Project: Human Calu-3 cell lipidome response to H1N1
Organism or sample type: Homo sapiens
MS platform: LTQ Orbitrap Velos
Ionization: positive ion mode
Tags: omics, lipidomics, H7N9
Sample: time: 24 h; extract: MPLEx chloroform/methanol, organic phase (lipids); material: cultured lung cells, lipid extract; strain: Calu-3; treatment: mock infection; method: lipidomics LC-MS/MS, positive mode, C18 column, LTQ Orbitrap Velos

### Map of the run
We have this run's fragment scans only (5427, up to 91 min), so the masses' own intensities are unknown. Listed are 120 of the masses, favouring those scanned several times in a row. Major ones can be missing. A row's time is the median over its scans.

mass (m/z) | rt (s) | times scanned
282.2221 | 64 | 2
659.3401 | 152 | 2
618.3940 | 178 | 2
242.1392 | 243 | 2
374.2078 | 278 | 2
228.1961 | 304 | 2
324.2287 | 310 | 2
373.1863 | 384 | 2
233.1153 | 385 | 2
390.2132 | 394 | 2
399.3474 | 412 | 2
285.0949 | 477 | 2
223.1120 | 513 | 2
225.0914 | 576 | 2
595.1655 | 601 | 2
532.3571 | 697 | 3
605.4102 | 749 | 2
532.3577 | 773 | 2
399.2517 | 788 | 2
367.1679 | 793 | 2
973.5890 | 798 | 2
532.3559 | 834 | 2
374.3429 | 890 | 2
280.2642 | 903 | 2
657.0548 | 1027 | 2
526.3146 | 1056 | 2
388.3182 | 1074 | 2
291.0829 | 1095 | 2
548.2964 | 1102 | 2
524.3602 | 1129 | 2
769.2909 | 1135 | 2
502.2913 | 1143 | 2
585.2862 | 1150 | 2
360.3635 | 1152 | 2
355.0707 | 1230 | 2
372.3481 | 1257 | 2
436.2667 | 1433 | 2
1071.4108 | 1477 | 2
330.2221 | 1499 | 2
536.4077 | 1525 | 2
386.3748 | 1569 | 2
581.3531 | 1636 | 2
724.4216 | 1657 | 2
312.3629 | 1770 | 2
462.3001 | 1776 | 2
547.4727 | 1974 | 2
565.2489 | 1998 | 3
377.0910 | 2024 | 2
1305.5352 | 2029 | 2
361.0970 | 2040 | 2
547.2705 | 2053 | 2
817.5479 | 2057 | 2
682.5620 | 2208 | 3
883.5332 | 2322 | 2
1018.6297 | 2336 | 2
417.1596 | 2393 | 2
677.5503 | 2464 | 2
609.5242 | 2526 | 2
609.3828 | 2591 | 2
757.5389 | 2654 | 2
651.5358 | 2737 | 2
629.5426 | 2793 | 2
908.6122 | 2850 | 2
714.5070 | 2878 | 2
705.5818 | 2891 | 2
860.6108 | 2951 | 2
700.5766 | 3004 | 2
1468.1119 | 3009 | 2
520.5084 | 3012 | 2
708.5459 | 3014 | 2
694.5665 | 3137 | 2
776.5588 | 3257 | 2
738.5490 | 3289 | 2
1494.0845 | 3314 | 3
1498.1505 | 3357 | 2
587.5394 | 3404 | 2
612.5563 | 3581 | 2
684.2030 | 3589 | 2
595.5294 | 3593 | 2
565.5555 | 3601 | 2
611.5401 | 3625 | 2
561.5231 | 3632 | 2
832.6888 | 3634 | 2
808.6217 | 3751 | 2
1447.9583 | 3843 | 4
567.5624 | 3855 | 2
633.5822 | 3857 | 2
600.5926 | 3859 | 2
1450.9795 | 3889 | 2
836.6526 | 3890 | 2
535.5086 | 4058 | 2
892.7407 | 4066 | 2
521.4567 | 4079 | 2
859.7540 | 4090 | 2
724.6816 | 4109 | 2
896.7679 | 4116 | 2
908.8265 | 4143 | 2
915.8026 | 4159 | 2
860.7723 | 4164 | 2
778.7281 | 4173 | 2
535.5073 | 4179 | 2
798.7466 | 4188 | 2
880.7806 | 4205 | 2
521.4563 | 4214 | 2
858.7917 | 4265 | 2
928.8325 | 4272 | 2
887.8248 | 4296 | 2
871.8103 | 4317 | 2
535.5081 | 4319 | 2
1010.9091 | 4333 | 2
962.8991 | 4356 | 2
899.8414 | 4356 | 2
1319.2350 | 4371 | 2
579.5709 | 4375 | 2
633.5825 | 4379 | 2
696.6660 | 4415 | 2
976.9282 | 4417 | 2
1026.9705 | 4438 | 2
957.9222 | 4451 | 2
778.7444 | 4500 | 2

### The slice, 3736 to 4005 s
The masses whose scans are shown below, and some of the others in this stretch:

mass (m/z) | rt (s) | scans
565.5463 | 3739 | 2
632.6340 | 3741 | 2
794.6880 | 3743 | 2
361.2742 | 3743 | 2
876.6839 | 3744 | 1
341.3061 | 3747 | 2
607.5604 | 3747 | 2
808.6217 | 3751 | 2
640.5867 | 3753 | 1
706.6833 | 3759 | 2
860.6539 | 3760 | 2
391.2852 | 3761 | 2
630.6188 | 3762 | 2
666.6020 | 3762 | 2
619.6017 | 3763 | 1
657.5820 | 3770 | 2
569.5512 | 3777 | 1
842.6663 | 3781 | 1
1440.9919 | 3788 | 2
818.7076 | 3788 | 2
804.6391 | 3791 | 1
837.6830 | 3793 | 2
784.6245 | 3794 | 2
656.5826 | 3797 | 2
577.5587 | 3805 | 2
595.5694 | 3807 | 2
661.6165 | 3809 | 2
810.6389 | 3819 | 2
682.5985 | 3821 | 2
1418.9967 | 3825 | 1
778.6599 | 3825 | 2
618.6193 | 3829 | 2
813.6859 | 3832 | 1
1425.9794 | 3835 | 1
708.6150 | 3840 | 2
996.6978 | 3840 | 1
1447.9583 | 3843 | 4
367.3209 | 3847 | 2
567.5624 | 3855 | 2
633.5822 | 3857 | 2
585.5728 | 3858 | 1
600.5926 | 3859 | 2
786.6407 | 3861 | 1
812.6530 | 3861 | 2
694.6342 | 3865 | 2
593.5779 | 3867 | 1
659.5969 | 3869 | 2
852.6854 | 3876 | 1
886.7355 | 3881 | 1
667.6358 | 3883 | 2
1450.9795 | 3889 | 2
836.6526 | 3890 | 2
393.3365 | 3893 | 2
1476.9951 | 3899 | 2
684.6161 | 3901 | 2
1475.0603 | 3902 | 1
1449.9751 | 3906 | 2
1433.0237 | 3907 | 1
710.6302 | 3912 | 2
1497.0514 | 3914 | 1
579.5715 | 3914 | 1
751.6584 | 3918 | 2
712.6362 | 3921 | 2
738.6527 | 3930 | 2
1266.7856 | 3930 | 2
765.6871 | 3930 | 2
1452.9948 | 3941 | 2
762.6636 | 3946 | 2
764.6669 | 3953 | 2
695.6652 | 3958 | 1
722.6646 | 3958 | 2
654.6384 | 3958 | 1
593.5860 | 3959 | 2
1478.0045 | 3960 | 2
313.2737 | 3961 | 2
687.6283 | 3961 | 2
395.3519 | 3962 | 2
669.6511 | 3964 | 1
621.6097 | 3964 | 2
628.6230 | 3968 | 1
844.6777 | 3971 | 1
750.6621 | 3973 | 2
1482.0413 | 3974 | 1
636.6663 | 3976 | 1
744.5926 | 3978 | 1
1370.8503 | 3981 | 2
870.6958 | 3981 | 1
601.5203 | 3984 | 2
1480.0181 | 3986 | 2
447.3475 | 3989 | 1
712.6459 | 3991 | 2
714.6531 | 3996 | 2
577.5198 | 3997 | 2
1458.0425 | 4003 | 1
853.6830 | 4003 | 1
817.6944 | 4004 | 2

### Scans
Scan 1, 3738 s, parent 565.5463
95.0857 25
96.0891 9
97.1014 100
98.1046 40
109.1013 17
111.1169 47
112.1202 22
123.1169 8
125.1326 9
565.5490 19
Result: By mass alone: 125.1326 C9H17+, 123.1169 C9H15+, 111.1169 C8H15+, 109.1013 C8H13+, 97.1014 C7H13+, 95.0857 C7H11+.

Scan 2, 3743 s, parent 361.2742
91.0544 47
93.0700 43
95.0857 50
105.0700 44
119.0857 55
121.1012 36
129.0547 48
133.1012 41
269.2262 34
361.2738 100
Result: Ion formula C23H37O3+; adduct and structure open. (p = 1.00).
Peak assignments:
  361.2738 precursor
  269.2262 C20H29+ (loss of C3H8O3)
  133.1012 C10H13+
  129.0547 C6H9O3+
  121.1012 C9H13+
  119.0857 C9H11+
  105.0700 C8H9+
  95.0857 C7H11+
  93.0700 C7H9+
  91.0544 C7H7+

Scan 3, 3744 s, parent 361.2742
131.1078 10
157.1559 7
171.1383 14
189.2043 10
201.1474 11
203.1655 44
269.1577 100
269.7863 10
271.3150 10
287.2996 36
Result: Best ion formula, uncertain: C23H37O3+. Some main peaks are unassigned, so the spectrum may be mixed.

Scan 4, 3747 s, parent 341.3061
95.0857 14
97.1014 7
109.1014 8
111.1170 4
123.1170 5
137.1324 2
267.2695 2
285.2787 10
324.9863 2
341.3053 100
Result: Probably MG 18:0, C21H42O4, as [M+H-H2O]+. (p = 0.83).
Peak assignments:
  341.3053 precursor
  285.2787 C18H37O2+ (loss of C3H4O)
  267.2695 C18H35O+ (loss of C3H6O2)
  137.1324 C10H17+
  123.1170 C9H15+
  111.1170 C8H15+
  109.1014 C8H13+
  97.1014 C7H13+
  95.0857 C7H11+

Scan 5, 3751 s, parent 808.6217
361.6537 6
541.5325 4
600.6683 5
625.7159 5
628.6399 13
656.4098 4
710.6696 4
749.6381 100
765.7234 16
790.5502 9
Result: Best ion formula, uncertain: C47H87NO7P+. This scan alone may not settle the call. Some main peaks are unassigned, so the spectrum may be mixed.

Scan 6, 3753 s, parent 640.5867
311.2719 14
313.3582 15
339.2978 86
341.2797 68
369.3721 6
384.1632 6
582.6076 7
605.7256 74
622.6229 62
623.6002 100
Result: Best ion formula, uncertain: C39H78NO5+. Some main peaks are unassigned, so the spectrum may be mixed.

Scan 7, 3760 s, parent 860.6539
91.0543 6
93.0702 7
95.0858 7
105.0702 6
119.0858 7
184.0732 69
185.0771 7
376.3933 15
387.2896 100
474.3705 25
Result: Ion formula C51H91NO7P+; adduct and structure open. (p = 0.93). Likely class: Glycerophospholipids.
Peak assignments:
  474.3705 C26H53NO4P+
  387.2896 C25H39O3+
  376.3933 C26H50N+
  184.0732 C5H15NO4P+
  119.0858 C9H11+
  105.0702 C8H9+
  95.0858 C7H11+
  93.0702 C7H9+
  91.0543 C7H7+

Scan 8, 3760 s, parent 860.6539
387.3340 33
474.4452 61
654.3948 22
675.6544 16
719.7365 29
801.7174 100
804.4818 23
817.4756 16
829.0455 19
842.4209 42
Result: Ion formula C51H91NO7P+; adduct and structure open. This scan alone may not settle the call.

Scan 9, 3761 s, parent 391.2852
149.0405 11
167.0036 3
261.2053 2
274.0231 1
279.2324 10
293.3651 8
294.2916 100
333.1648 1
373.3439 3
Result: Best ion formula, uncertain: C24H39O4+.

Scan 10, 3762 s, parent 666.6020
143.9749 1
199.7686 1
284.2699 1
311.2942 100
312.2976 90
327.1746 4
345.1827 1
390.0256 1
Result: C41H80NO5+; most likely C41H76O5 as [M+NH4]+. No structure assigned. (p = 0.71). Likely class: Glycerolipids.
Peak assignments:
  311.2942 C20H39O2+

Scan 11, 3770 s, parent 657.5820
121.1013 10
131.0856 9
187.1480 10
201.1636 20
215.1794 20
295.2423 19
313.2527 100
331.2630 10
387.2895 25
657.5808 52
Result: Ion formula C43H77O4+; adduct and structure open. (p = 1.00). Likely class: Glycerolipids.
Peak assignments:
  657.5808 precursor
  387.2895 C25H39O3+
  331.2630 C22H35O2+
  313.2527 C22H33O+
  295.2423 C22H31+
  215.1794 C16H23+
  201.1636 C15H21+
  187.1480 C14H19+
  131.0856 C10H11+
  121.1013 C9H13+

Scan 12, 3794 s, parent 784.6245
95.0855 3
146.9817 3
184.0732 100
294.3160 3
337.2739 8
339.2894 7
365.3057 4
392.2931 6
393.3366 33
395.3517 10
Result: Ion formula C45H87NO7P+; adduct and structure open. (p = 0.97). Likely class: Glycerophospholipids.
Peak assignments:
  395.3517 C25H47O3+
  393.3366 C25H45O3+
  365.3057 C23H41O3+
  339.2894 C21H39O3+
  337.2739 C21H37O3+
  184.0732 C5H15NO4P+

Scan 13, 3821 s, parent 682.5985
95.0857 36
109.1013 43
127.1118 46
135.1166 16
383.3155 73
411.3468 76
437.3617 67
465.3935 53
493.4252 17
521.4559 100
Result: triacylglycerol; TG 38:1; C41H76O6; [M+NH4]+. Sum composition; the individual chains are not resolved.
Peak assignments:
  521.4559 C33H61O4+
  493.4252 C31H57O4+
  465.3935 C29H53O4+
  437.3617 C27H49O4+
  411.3468 C25H47O4+
  383.3155 C23H43O4+
  135.1166 C10H15+
  127.1118 C8H15O+
  109.1013 C8H13+
  95.0857 C7H11+

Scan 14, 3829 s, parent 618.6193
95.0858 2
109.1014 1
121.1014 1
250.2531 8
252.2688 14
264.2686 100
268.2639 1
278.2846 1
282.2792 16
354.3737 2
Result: The fragments point to ceramide: Cer 18:1;O2/23:0, C41H81NO3, [M+H-H2O]+.
Peak assignments:
  282.2792 C18H36NO+
  264.2686 C18H34N+
  252.2688 C17H34N+
  250.2531 C17H32N+

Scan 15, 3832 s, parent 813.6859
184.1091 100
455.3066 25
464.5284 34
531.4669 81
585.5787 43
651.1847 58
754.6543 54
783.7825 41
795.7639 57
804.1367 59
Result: Tentatively the lipid SM 42:2;O2 (C47H93N2O6P, [M+H]+).

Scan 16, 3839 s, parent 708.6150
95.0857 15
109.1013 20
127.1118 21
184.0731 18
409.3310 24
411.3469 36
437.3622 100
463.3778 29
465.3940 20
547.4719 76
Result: [M+NH4]+ of TG 40:2, C43H78O6 (rule-based lipid annotation).
Peak assignments:
  547.4719 C35H63O4+
  465.3940 C29H53O4+
  463.3778 C29H51O4+
  437.3622 C27H49O4+
  411.3469 C25H47O4+
  409.3310 C25H45O4+
  127.1118 C8H15O+
  109.1013 C8H13+
  95.0857 C7H11+

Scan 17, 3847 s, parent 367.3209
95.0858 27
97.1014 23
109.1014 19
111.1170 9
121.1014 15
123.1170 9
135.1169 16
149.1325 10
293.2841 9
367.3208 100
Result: [M+H-H2O]+ of MG 20:1, C23H44O4. (p = 0.96).
Peak assignments:
  367.3208 precursor
  293.2841 C20H37O+ (loss of C3H6O2)
  149.1325 C11H17+
  135.1169 C10H15+
  123.1170 C9H15+
  121.1014 C9H13+
  111.1170 C8H15+
  109.1014 C8H13+
  97.1014 C7H13+
  95.0858 C7H11+

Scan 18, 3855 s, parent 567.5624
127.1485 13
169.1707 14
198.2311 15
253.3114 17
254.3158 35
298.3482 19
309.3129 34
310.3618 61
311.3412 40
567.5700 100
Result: By mass alone: 169.1707 C10H21N2+, 127.1485 C9H19+.

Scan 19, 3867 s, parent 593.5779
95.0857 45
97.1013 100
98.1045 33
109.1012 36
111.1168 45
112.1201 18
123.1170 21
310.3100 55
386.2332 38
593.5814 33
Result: By mass alone: 123.1170 C9H15+, 111.1168 C8H15+, 109.1012 C8H13+, 97.1013 C7H13+, 95.0857 C7H11+.

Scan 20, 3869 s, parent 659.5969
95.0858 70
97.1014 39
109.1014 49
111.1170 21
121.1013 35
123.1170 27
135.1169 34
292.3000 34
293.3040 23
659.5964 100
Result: Best ion formula, uncertain: C43H79O4+.
Peak assignments:
  659.5964 precursor
  135.1169 C10H15+
  123.1170 C9H15+
  121.1013 C9H13+
  111.1170 C8H15+
  109.1014 C8H13+
  97.1014 C7H13+
  95.0858 C7H11+

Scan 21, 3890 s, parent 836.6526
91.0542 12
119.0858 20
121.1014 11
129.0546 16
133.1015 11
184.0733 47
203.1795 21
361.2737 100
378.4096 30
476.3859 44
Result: Ion formula C49H91NO7P+; adduct and structure open. (p = 0.98). Likely class: Glycerophospholipids.
Peak assignments:
  476.3859 C26H55NO4P+
  378.4096 C26H52N+
  361.2737 C23H37O3+
  203.1795 C15H23+
  184.0733 C5H15NO4P+
  133.1015 C10H13+
  129.0546 C6H9O3+
  121.1014 C9H13+
  119.0858 C9H11+
  91.0542 C7H7+

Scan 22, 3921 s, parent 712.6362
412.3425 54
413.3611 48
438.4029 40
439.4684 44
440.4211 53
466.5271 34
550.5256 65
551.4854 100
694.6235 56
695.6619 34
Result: Best ion formula, uncertain: C43H84NO6+. What was isolated is the M+2 isotope of that ion.

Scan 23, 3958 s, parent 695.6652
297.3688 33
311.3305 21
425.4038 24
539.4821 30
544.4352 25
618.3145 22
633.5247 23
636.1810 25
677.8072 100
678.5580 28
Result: Best ion formula, uncertain: C43H87N2O4+. This ion alone may not settle the call. Some main peaks are unassigned, so the spectrum may be mixed.

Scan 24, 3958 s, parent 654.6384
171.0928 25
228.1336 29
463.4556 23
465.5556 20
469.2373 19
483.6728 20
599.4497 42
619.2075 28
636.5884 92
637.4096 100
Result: Best ion formula, uncertain: C41H84NO4+. This scan alone may not settle the call.

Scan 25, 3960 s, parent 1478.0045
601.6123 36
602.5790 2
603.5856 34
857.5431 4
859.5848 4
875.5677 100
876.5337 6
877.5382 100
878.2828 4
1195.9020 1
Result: Best ion formula, uncertain: C81H148NaO17P2+. This scan alone may not settle the call. Some main peaks are unassigned, so the spectrum may be mixed.

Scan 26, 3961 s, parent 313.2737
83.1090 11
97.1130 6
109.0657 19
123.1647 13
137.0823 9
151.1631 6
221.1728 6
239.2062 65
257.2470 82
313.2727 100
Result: Best ion formula, uncertain: C19H37O3+. (p = 0.55).
Peak assignments:
  313.2727 precursor
  257.2470 C16H33O2+ (loss of C3H4O)
  109.0657 C7H9O+

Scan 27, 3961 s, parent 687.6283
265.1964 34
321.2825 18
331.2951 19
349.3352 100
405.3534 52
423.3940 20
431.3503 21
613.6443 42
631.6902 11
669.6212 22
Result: Ion formula C45H83O4+; adduct and structure open. This scan alone may not settle the call.

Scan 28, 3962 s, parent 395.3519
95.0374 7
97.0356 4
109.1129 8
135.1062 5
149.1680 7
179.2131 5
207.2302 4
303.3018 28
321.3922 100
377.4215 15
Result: Ion formula C25H47O3+; adduct and structure open. This scan alone may not settle the call.

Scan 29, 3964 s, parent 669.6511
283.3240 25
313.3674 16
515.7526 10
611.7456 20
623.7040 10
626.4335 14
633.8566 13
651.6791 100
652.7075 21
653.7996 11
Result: Best ion formula, uncertain: C41H85N2O4+. This ion alone may not settle the call.

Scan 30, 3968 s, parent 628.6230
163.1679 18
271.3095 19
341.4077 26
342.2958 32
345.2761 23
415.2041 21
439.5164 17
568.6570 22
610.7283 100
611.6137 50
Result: Best ion formula, uncertain: C39H82NO4+. This scan alone may not settle the call.

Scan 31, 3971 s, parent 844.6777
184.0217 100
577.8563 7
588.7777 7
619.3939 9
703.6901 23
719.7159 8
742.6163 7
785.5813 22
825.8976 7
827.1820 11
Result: Best ion formula, uncertain: C48H95NO8P+. This scan alone may not settle the call.

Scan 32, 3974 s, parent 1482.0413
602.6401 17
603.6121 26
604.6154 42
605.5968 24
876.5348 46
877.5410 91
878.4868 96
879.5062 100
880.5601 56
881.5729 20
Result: Best ion formula, uncertain: C83H151O17P2+. This ion alone may not settle the call. Some main peaks are unassigned, so the spectrum may be mixed.

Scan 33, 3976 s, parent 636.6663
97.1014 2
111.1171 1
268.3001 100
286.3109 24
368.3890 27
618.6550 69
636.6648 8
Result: C42H86NO2+; most likely C42H85NO2 as [M+H]+. No structure assigned. (p = 1.00).
Candidates for C42H85NO2 [M+H]+, with the chance of each:
  N-[(2S,3R)-3-hydroxyoctadecan-2-yl]tetracosanamide, CCCCCCCCCCCCCCCCCCCCCCCC(=O)NC(C)C(O)CCCCCCCCCCCCCCC 0.52
  N-(1-hydroxyoctadecan-2-yl)tetracosanamide, CCCCCCCCCCCCCCCCCCCCCCCC(=O)NC(CO)CCCCCCCCCCCCCCCC 0.05
  not listed 0.43
Peak assignments:
  636.6648 precursor
  618.6550 C42H84NO+ (loss of H2O)
  368.3890 C24H50NO+
  286.3109 C18H40NO+
  268.3001 C18H38N+

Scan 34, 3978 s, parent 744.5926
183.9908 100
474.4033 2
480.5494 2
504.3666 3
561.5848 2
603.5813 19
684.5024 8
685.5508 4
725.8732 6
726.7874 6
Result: Best ion formula, uncertain: C42H83NO7P+. This scan alone may not settle the call.

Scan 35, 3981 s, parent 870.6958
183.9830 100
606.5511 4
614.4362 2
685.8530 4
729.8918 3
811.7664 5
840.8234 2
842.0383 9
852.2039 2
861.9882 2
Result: Best ion formula, uncertain: C50H97NO8P+. Some main peaks are unassigned, so the spectrum may be mixed.

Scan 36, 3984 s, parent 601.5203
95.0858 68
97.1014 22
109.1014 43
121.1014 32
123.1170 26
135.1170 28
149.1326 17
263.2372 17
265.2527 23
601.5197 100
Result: C39H69O4+; most likely C39H70O5 as [M+H-H2O]+. No structure assigned. (p = 0.84).
Peak assignments:
  601.5197 precursor
  265.2527 C18H33O+
  263.2372 C18H31O+
  149.1326 C11H17+
  135.1170 C10H15+
  123.1170 C9H15+
  121.1014 C9H13+
  109.1014 C8H13+
  97.1014 C7H13+
  95.0858 C7H11+

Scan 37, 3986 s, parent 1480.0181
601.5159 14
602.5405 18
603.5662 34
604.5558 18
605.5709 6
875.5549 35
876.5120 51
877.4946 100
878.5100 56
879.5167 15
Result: Best ion formula, uncertain: C81H150NaO17P2+. This scan alone may not settle the call. Some main peaks are unassigned, so the spectrum may be mixed.

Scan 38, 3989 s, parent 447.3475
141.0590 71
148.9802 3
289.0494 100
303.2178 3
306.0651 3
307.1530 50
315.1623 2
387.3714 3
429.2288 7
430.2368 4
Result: Best ion formula, uncertain: C28H47O4+. This scan alone may not settle the call. Some main peaks are unassigned, so the spectrum may be mixed.

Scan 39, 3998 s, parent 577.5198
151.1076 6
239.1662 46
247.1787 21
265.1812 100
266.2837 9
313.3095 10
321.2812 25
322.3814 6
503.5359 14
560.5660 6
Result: Ion formula C37H69O4+; adduct and structure open. This scan alone may not settle the call.

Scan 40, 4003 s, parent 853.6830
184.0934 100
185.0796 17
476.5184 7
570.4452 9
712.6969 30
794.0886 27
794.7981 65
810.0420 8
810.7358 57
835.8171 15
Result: Best ion formula, uncertain: C49H94N2O7P+. This ion alone may not settle the call.

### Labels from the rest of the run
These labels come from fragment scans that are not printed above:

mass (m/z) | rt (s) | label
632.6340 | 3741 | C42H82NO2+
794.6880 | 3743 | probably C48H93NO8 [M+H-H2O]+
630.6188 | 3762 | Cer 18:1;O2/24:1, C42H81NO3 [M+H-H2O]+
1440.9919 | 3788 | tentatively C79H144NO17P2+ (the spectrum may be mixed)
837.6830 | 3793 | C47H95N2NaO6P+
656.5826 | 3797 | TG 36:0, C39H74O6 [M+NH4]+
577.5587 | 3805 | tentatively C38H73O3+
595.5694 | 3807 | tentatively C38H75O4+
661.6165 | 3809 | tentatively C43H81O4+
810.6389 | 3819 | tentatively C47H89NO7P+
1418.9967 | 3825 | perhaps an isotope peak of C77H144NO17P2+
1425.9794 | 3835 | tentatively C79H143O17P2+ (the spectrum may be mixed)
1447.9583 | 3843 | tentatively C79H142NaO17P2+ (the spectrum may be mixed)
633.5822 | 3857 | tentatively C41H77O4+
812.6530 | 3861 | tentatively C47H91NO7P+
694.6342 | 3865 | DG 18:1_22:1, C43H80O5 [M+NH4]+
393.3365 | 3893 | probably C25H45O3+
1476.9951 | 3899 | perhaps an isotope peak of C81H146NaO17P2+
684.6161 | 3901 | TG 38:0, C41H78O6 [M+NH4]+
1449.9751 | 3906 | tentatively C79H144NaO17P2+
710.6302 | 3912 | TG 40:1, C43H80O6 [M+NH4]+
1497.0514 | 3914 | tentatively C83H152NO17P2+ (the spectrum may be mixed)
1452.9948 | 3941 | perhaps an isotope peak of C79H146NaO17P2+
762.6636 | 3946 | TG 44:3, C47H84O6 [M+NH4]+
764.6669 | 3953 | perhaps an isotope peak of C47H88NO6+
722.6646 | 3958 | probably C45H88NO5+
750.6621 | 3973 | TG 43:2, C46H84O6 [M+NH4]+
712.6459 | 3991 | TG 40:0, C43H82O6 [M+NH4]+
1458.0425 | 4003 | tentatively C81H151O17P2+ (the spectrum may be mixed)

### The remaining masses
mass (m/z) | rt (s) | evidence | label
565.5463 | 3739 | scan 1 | unknown
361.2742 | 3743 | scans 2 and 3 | C23H37O3+
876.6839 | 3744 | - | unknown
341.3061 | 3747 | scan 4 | likely MG 18:0, C21H42O4 [M+H-H2O]+
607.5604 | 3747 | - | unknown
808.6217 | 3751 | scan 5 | tentatively C47H87NO7P+ (the spectrum may be mixed)
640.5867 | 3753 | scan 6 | tentatively C39H78NO5+ (the spectrum may be mixed)
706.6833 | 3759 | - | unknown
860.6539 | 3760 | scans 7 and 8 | C51H91NO7P+
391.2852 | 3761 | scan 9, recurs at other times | tentatively C24H39O4+ (perhaps background, or a peak's tail)
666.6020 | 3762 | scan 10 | probably C41H76O5 [M+NH4]+
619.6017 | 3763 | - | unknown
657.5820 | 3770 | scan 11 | C43H77O4+
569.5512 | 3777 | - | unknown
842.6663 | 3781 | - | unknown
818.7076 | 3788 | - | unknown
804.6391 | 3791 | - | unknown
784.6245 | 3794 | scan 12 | C45H87NO7P+
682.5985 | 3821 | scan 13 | TG 38:1, C41H76O6 [M+NH4]+
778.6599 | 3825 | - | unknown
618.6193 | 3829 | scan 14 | Cer 18:1;O2/23:0, C41H81NO3 [M+H-H2O]+
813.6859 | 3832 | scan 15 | tentatively SM 42:2;O2, C47H93N2O6P [M+H]+
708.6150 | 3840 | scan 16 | TG 40:2, C43H78O6 [M+NH4]+
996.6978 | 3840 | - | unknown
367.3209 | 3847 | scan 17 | MG 20:1, C23H44O4 [M+H-H2O]+
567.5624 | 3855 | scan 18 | unknown
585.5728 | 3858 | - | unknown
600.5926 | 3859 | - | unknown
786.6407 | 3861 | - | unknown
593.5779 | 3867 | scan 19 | unknown
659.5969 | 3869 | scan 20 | tentatively C43H79O4+
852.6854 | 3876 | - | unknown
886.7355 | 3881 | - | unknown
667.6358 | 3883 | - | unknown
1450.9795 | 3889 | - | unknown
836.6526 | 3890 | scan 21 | C49H91NO7P+
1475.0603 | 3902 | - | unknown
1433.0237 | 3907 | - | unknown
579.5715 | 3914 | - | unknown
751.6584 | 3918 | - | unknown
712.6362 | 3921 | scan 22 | perhaps an isotope peak of C43H84NO6+
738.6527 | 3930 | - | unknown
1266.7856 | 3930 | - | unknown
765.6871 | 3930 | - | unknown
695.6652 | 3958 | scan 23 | tentatively C43H87N2O4+ (the spectrum may be mixed)
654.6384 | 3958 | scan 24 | tentatively C41H84NO4+
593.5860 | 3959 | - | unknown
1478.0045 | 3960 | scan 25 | tentatively C81H148NaO17P2+ (the spectrum may be mixed)
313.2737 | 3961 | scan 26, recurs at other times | tentatively C19H37O3+ (perhaps background, or a peak's tail)
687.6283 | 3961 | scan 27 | probably C45H83O4+
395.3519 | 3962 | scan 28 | probably C25H47O3+
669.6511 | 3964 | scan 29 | tentatively C41H85N2O4+
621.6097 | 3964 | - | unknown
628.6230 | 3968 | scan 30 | tentatively C39H82NO4+
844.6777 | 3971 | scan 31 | tentatively C48H95NO8P+
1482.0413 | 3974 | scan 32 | tentatively C83H151O17P2+ (the spectrum may be mixed)
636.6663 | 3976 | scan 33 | probably C42H85NO2 [M+H]+
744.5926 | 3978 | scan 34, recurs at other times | tentatively C42H83NO7P+ (perhaps background, or a peak's tail)
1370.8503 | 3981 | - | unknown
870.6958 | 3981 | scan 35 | tentatively C50H97NO8P+ (the spectrum may be mixed)
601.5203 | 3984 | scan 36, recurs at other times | probably C39H70O5 [M+H-H2O]+ (perhaps background, or a peak's tail)
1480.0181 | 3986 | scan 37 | tentatively C81H150NaO17P2+ (the spectrum may be mixed)
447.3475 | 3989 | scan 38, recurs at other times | tentatively C28H47O4+ (the spectrum may be mixed) (perhaps background, or a peak's tail)
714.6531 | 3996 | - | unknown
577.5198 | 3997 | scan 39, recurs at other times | probably C37H69O4+ (perhaps background, or a peak's tail)
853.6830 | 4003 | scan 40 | tentatively C49H94N2O7P+
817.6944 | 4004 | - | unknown